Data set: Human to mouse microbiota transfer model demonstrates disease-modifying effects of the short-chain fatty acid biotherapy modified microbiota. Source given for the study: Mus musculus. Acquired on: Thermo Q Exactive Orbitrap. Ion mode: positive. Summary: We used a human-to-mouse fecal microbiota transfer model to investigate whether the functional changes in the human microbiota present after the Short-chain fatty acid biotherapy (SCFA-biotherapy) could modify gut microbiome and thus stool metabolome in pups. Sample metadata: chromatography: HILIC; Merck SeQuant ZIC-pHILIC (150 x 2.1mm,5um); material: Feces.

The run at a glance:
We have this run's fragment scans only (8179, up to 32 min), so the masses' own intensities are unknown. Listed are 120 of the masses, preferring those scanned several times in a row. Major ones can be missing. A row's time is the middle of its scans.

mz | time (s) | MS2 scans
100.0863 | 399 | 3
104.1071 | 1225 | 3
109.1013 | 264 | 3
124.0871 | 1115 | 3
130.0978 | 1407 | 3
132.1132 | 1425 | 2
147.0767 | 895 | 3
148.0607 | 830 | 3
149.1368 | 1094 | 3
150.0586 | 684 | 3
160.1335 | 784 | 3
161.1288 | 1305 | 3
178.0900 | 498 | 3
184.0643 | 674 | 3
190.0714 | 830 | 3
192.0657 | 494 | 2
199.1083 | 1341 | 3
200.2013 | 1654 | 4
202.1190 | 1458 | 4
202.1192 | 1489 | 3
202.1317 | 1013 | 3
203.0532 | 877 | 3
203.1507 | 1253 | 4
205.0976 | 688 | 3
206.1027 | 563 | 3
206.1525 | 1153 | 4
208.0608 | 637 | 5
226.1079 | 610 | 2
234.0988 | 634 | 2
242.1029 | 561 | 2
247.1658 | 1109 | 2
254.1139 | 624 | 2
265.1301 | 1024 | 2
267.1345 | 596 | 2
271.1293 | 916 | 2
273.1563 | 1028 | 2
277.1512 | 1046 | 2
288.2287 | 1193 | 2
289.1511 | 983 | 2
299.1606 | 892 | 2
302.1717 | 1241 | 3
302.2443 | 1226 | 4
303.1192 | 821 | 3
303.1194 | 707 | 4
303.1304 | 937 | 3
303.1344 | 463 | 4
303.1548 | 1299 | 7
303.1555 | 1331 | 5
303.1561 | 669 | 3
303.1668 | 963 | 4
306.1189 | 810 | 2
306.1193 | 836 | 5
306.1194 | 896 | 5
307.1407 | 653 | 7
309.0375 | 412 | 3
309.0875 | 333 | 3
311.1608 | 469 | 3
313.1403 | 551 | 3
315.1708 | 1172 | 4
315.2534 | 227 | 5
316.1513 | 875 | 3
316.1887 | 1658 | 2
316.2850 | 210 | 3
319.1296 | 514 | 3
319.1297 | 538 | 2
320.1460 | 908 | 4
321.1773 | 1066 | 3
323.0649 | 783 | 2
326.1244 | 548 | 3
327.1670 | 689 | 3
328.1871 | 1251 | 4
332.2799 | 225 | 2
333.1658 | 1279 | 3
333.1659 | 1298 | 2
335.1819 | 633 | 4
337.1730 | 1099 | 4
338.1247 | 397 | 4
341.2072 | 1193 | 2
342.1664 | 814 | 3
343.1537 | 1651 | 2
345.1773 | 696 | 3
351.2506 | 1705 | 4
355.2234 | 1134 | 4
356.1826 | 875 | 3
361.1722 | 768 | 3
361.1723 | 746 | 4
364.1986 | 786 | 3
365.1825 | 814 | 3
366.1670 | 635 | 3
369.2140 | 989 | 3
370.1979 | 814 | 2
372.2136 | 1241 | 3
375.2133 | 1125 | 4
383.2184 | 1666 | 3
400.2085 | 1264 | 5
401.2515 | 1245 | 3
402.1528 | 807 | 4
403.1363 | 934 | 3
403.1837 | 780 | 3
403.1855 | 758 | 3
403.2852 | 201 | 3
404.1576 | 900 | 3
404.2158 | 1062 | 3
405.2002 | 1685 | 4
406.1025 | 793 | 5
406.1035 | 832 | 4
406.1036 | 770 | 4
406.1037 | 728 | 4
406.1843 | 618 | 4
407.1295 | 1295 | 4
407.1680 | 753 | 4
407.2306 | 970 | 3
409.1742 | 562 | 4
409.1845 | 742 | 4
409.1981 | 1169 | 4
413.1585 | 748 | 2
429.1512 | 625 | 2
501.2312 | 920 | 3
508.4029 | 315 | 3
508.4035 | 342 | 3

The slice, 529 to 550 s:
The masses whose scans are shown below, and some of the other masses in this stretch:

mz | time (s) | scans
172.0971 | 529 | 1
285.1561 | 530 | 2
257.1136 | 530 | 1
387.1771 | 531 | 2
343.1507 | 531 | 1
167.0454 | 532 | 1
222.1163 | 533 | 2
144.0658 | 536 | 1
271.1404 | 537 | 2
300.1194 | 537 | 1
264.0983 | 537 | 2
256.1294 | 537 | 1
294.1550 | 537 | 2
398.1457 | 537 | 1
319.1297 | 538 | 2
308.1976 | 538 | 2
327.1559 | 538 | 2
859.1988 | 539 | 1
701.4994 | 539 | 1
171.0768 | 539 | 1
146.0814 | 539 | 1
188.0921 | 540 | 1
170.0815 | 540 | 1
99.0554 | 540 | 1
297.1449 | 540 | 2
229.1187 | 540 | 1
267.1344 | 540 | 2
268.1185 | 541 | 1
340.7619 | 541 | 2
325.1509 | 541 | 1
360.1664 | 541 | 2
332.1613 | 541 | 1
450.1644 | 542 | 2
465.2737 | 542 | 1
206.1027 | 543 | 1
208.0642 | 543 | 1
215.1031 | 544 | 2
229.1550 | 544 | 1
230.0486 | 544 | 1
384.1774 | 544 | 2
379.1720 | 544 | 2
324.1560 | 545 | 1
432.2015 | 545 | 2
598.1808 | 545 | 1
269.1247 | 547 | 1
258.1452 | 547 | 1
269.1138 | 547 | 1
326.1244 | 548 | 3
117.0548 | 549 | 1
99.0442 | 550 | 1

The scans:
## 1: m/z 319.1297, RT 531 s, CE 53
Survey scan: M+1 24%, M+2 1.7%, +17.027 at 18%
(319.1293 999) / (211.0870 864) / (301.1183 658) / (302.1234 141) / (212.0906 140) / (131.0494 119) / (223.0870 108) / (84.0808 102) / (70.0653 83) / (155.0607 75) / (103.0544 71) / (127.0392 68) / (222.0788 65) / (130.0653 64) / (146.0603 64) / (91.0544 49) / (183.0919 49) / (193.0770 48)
Likely formula C16H18N2O5 ([M+H]+, ion C16H19N2O5+). Confidence 0.76.
Structure candidates for C16H18N2O5 [M+H]+, most likely first:
11% 1-(9H-pyrido[3,4-b]indol-1-yl)pentane-1,2,3,4,5-pentol, OCC(O)C(O)C(O)C(O)c1nccc2c1[nH]c1ccccc12 (in silico)
6% OCc1cc2c([nH]c3ccccc32)c(C(O)C(O)C(O)CO)n1
4% 1-(1H-perimidin-2-yl)pentane-1,2,3,4,5-pentol, OCC(O)C(O)C(O)C(O)C1=Nc2cccc3cccc(c23)N1
79% not listed

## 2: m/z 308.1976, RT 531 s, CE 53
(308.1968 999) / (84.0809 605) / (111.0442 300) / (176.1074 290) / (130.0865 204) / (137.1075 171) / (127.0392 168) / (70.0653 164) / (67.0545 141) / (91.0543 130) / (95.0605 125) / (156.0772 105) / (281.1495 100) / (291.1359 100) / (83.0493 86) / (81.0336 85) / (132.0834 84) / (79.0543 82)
Best ion formula, uncertain: C16H26N3O3+. Confidence 0.59. The spectrum may be mixed.

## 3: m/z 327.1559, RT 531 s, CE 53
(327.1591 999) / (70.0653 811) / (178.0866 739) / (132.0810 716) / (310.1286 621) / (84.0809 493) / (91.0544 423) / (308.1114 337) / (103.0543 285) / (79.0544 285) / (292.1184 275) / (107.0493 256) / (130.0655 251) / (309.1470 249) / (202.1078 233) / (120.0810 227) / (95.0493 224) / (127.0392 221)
Formula candidates: C15H23N2O6+, score 0.97. Top candidate: [M+H]+ of C15H22N2O6. Neutral losses: NH3 to 310.1286, H2O + NH3 to 292.1184. By mass alone: 132.0810 C9H10N+, 103.0543 C8H7+, 91.0544 C7H7+, 84.0809 C5H10N+, 70.0653 C4H8N+. Often a marker: 91.0544 (benzyl or tropylium), 84.0809 (lysine or pipecolate immonium), 70.0653 (proline immonium); isomers are possible. The spectrum may be mixed.

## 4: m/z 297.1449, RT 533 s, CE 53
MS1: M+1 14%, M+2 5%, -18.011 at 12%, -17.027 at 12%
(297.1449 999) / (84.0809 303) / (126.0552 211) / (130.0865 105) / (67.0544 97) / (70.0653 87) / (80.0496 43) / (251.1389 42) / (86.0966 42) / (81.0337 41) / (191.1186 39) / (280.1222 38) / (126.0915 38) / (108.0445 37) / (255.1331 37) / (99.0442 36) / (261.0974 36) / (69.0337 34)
Ion formula C14H21N2O5+; adduct and structure open. Confidence 1.00. Likely class: Carboxylic acids and derivatives.

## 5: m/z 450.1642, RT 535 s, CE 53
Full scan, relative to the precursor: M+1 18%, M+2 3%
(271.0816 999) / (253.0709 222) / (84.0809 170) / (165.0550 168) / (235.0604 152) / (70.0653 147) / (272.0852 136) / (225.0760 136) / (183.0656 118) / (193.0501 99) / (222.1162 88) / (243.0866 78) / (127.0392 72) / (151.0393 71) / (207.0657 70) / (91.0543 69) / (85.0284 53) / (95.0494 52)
Formula candidates: C17H29N3O9P+, score 0.41; C15H32NO12S+, score 0.16. By mass alone: 127.0392 C6H7O3+, 91.0543 C7H7+, 85.0284 C4H5O2+, 84.0809 C5H10N+, 70.0653 C4H8N+. Often a marker: 84.0809 (lysine or pipecolate immonium); isomers are possible.

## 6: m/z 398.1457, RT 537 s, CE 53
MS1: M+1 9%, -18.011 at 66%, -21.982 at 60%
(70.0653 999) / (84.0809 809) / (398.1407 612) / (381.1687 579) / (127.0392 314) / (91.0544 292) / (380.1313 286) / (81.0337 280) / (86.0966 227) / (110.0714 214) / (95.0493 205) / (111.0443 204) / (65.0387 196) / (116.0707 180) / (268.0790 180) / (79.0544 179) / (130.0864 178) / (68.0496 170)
By mass alone: 127.0392 C6H7O3+, 91.0544 C7H7+, 84.0809 C5H10N+, 81.0337 C5H5O+, 70.0653 C4H8N+. Often a marker: 91.0544 (benzyl or tropylium), 84.0809 (lysine or pipecolate immonium), 70.0653 (proline immonium); isomers are possible.

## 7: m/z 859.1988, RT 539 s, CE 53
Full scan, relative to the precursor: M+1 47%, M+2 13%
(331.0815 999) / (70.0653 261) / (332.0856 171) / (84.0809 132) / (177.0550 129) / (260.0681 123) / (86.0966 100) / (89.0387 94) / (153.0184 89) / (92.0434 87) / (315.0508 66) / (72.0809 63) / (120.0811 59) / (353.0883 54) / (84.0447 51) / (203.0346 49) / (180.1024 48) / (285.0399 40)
By mass alone: 89.0387 C7H5+, 86.0966 C5H12N+, 84.0809 C5H10N+, 72.0809 C4H10N+, 70.0653 C4H8N+. Often a marker: 70.0653 (proline immonium); isomers are possible.

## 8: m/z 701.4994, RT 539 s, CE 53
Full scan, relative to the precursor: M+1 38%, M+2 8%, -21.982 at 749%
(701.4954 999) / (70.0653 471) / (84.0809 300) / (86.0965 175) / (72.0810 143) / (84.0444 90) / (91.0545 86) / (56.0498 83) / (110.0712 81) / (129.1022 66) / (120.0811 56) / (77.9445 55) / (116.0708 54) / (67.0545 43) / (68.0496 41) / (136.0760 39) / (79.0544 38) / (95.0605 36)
By mass alone: 86.0965 C5H12N+, 84.0809 C5H10N+, 84.0444 C4H6NO+, 72.0810 C4H10N+, 70.0653 C4H8N+. Often a marker: 86.0965 (leucine or isoleucine immonium), 84.0809 (lysine or pipecolate immonium), 84.0444 (glutamate or glutamine fragment); isomers are possible.

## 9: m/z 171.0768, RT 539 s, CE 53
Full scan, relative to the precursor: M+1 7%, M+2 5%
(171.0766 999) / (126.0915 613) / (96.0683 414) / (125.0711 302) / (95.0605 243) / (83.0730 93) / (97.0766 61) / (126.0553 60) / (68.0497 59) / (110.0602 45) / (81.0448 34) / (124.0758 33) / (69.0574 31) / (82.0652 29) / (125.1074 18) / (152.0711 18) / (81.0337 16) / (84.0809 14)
Ion formula C7H11N2O3+; adduct and structure open. Confidence 1.00.

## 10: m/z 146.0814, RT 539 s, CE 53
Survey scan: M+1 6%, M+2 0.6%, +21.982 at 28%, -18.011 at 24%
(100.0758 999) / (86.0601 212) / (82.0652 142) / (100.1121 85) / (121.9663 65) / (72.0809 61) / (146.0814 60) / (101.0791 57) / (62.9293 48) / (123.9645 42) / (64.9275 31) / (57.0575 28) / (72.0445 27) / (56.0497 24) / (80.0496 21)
Likely formula C6H11NO3 ([M+H]+, ion C6H12NO3+). Confidence 0.93. Likely class: Carboxylic acids and derivatives.

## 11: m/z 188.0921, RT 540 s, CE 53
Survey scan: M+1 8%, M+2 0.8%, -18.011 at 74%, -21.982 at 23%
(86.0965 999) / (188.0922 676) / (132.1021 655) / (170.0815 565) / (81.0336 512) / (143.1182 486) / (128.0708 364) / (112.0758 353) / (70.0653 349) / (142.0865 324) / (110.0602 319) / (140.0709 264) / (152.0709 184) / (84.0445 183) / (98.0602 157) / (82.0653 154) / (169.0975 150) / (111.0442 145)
Ion formula C8H14NO4+; adduct and structure open. Confidence 0.97.

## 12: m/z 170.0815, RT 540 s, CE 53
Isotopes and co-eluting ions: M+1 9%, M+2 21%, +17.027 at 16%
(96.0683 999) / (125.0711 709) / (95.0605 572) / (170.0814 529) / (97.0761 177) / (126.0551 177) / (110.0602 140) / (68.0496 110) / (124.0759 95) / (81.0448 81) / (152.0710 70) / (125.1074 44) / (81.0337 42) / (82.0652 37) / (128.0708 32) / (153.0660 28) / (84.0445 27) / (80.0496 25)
Ion formula C8H12NO3+; adduct and structure open. Another ion of the same compound would help confirm this. Much of the strong signal is not assigned to this ion.

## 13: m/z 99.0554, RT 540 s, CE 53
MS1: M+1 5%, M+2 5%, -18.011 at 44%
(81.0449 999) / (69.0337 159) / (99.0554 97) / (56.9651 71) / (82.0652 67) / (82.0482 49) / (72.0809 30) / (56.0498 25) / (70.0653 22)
[M+H]+ of C4H6N2O; best candidate, uncertain: 1H-imidazol-5-ylmethanol, OCc1cnc[nH]1. Confidence 0.56. Likely class: Azoles.
Structure candidates for C4H6N2O [M+H]+, most likely first:
56% 1H-imidazol-5-ylmethanol, OCc1cnc[nH]1
12% 1,2-dihydropyrazin-2-ol, OC1C=NC=CN1
4% 4H-pyrazol-3-ylmethanol, OCC1=NN=CC1
28% not listed

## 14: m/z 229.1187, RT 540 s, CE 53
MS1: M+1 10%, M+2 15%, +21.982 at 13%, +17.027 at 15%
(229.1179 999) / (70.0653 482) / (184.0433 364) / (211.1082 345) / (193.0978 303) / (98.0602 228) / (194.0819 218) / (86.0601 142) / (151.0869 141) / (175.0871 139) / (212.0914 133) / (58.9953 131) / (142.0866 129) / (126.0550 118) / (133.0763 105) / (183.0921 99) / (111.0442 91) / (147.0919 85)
Fragment formulas: 211.1082 C10H15N2O3+, 70.0653 C4H8N+. Likely formula C10H16N2O4 ([M+H]+, ion C10H17N2O4+). Confidence 0.73.

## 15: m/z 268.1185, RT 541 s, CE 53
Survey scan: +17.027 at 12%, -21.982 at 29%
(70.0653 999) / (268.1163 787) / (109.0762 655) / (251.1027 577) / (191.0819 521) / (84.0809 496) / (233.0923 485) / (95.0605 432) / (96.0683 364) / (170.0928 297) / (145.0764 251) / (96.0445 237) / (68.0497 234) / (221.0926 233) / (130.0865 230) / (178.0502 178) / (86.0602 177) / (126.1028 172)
By mass alone: 145.0764 C9H9N2+, 109.0762 C6H9N2+, 95.0605 C5H7N2+, 84.0809 C5H10N+, 70.0653 C4H8N+. Often a marker: 84.0809 (lysine or pipecolate immonium), 70.0653 (proline immonium); isomers are possible.

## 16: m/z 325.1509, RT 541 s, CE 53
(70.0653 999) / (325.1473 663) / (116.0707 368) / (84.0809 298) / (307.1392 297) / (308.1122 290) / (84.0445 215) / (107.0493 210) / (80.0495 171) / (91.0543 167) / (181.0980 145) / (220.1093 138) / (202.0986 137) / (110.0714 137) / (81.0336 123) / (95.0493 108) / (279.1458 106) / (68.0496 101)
Formula candidates: C14H21N4O5+, score 0.92. Top candidate: [M+H]+ of C14H20N4O5. By mass alone: 116.0707 C5H10NO2+, 107.0493 C7H7O+, 84.0809 C5H10N+, 84.0445 C4H6NO+, 70.0653 C4H8N+. Often a marker: 84.0809 (lysine or pipecolate immonium), 84.0445 (glutamate or glutamine fragment), 70.0653 (proline immonium); isomers are possible. The spectrum may be mixed.

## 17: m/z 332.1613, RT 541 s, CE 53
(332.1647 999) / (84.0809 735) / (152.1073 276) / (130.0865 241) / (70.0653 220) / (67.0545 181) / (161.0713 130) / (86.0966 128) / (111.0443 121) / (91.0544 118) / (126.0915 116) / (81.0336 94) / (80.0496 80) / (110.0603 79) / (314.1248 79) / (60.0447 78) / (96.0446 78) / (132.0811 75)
Formula candidates: C17H22N3O4+, score 0.94. Top candidate: [M+H]+ of C17H21N3O4. By mass alone: 152.1073 C9H14NO+, 130.0865 C6H12NO2+, 84.0809 C5H10N+, 70.0653 C4H8N+, 67.0545 C5H7+. Often a marker: 84.0809 (lysine or pipecolate immonium), 70.0653 (proline immonium); isomers are possible. The spectrum may be mixed.

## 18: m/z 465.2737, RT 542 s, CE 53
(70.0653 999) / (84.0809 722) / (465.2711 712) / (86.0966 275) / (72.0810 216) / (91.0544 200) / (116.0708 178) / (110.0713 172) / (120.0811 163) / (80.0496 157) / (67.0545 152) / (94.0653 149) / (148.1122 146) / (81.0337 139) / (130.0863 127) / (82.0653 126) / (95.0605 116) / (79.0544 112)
By mass alone: 91.0544 C7H7+, 86.0966 C5H12N+, 84.0809 C5H10N+, 72.0810 C4H10N+, 70.0653 C4H8N+. Often a marker: 91.0544 (benzyl or tropylium), 86.0966 (leucine or isoleucine immonium), 84.0809 (lysine or pipecolate immonium); isomers are possible. The spectrum may be mixed.

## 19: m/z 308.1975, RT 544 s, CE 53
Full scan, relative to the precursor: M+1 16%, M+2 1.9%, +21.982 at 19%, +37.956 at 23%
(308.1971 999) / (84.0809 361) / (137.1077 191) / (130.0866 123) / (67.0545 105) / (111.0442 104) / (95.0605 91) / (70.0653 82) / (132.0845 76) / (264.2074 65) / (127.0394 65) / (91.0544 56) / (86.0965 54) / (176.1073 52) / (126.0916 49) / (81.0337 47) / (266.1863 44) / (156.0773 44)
Assigned ions: 137.1077 C8H13N2+, 84.0809 C5H10N+. Best ion formula, uncertain: C16H26N3O3+. Confidence 0.61.

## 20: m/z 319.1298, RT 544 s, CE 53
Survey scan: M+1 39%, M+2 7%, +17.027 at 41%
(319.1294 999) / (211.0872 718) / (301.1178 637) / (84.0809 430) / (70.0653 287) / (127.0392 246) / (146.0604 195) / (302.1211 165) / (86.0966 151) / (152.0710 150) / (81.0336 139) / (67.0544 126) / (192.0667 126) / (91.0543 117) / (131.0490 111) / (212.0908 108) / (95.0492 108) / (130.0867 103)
C16H19N2O5+ fits the precursor's mass; [M+H]+ of C16H18N2O5. Structure not assigned.

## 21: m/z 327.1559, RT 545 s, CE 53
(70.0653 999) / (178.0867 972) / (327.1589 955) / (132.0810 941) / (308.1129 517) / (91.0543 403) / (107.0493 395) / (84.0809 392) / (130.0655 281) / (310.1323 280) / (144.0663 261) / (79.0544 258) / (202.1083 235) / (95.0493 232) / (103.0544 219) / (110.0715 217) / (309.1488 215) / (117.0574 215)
Formula candidates: C15H23N2O6+, score 0.95. Top candidate: [M+H]+ of C15H22N2O6. By mass alone: 132.0810 C9H10N+, 107.0493 C7H7O+, 91.0543 C7H7+, 84.0809 C5H10N+, 70.0653 C4H8N+. Often a marker: 91.0543 (benzyl or tropylium), 84.0809 (lysine or pipecolate immonium), 70.0653 (proline immonium); isomers are possible. The spectrum may be mixed.

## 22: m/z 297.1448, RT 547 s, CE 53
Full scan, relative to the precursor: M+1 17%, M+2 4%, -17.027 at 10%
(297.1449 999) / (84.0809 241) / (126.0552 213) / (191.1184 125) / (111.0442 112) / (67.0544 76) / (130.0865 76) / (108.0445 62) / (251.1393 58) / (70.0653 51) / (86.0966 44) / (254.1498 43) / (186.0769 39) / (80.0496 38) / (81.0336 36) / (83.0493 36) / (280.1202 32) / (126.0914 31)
Fragments: 126.0552 C6H8NO2+, 84.0809 C5H10N+. Ion formula C14H21N2O5+; adduct and structure open. Confidence 0.97.

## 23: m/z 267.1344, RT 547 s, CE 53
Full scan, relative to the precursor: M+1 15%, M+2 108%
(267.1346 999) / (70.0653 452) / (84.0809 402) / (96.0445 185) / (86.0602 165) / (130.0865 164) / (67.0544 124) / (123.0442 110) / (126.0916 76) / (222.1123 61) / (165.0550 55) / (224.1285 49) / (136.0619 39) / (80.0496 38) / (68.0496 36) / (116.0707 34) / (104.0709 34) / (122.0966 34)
Likely formula C13H18N2O4 ([M+H]+, ion C13H19N2O4+). Confidence 0.75.

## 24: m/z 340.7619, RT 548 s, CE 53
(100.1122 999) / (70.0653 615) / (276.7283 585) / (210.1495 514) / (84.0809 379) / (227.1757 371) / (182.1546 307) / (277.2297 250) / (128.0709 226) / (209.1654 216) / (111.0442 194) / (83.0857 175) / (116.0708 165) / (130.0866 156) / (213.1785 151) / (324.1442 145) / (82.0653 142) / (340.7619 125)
By mass alone: 128.0709 C6H10NO2+, 111.0442 C6H7O2+, 100.1122 C6H14N+, 84.0809 C5H10N+, 70.0653 C4H8N+. Often a marker: 84.0809 (lysine or pipecolate immonium), 70.0653 (proline immonium); isomers are possible. The spectrum may be mixed.

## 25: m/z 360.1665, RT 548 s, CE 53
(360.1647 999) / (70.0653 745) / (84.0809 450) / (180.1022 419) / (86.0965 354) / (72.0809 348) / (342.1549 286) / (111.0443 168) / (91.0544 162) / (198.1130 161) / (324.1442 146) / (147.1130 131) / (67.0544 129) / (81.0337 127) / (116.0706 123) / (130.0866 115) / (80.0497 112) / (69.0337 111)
Best ion formula, uncertain: C16H26NO8+. Confidence 0.63. The spectrum may be mixed.

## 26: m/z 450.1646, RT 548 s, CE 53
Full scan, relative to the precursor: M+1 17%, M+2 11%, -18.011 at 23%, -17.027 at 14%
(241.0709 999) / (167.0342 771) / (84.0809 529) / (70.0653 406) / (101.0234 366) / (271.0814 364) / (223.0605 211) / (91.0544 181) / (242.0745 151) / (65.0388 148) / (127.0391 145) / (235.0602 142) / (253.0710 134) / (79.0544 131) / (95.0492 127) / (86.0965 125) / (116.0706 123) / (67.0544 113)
Formula candidates: C17H29N3O9P+, score 0.30; C15H32NO12S+, score 0.15. By mass alone: 101.0234 C4H5O3+, 91.0544 C7H7+, 84.0809 C5H10N+, 70.0653 C4H8N+, 65.0388 C5H5+. Often a marker: 91.0544 (benzyl or tropylium), 84.0809 (lysine or pipecolate immonium), 70.0653 (proline immonium); isomers are possible.

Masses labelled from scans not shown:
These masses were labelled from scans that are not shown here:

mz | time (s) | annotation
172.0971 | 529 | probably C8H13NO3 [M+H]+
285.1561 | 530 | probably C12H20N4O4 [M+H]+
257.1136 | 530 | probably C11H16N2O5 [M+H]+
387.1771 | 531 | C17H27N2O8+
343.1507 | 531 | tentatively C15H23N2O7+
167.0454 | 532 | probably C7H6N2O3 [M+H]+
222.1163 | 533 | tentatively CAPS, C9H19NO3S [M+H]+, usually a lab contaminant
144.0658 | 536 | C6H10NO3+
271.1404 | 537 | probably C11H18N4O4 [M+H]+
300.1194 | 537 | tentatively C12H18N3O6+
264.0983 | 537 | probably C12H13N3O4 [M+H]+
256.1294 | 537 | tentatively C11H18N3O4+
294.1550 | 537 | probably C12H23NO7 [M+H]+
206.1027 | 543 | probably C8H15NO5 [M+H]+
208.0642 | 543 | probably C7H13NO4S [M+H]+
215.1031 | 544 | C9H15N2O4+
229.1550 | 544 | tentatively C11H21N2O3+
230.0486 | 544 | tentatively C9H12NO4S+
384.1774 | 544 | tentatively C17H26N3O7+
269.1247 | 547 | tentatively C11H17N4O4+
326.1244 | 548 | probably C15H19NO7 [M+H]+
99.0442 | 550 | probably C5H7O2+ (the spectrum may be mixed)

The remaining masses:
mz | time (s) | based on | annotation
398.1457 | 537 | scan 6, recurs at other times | unknown (perhaps background, or a peak's tail)
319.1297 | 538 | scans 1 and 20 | probably C16H18N2O5 [M+H]+
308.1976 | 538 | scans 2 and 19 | tentatively C16H26N3O3+ (the spectrum may be mixed)
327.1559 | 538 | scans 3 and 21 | unknown
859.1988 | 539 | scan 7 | unknown
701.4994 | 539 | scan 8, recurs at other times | unknown (perhaps background, or a peak's tail)
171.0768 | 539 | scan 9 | C7H11N2O3+
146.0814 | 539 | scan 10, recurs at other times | probably C6H11NO3 [M+H]+ (perhaps background, or a peak's tail)
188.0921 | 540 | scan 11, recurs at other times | C8H14NO4+ (perhaps background, or a peak's tail)
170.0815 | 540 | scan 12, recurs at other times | probably C8H12NO3+ (the spectrum may be mixed) (perhaps background, or a peak's tail)
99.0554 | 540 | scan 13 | tentatively 1H-imidazol-5-ylmethanol, C4H6N2O [M+H]+
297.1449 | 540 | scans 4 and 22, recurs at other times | C14H21N2O5+ (perhaps background, or a peak's tail)
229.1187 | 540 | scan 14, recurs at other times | probably C10H16N2O4 [M+H]+ (perhaps background, or a peak's tail)
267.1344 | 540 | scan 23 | probably C13H18N2O4 [M+H]+
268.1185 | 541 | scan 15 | unknown
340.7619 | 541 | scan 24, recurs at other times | unknown (perhaps background, or a peak's tail)
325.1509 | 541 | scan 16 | unknown
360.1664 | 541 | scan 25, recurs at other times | tentatively C16H26NO8+ (the spectrum may be mixed) (perhaps background, or a peak's tail)
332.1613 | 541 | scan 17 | unknown
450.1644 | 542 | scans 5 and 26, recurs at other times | unknown (perhaps background, or a peak's tail)
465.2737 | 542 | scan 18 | unknown
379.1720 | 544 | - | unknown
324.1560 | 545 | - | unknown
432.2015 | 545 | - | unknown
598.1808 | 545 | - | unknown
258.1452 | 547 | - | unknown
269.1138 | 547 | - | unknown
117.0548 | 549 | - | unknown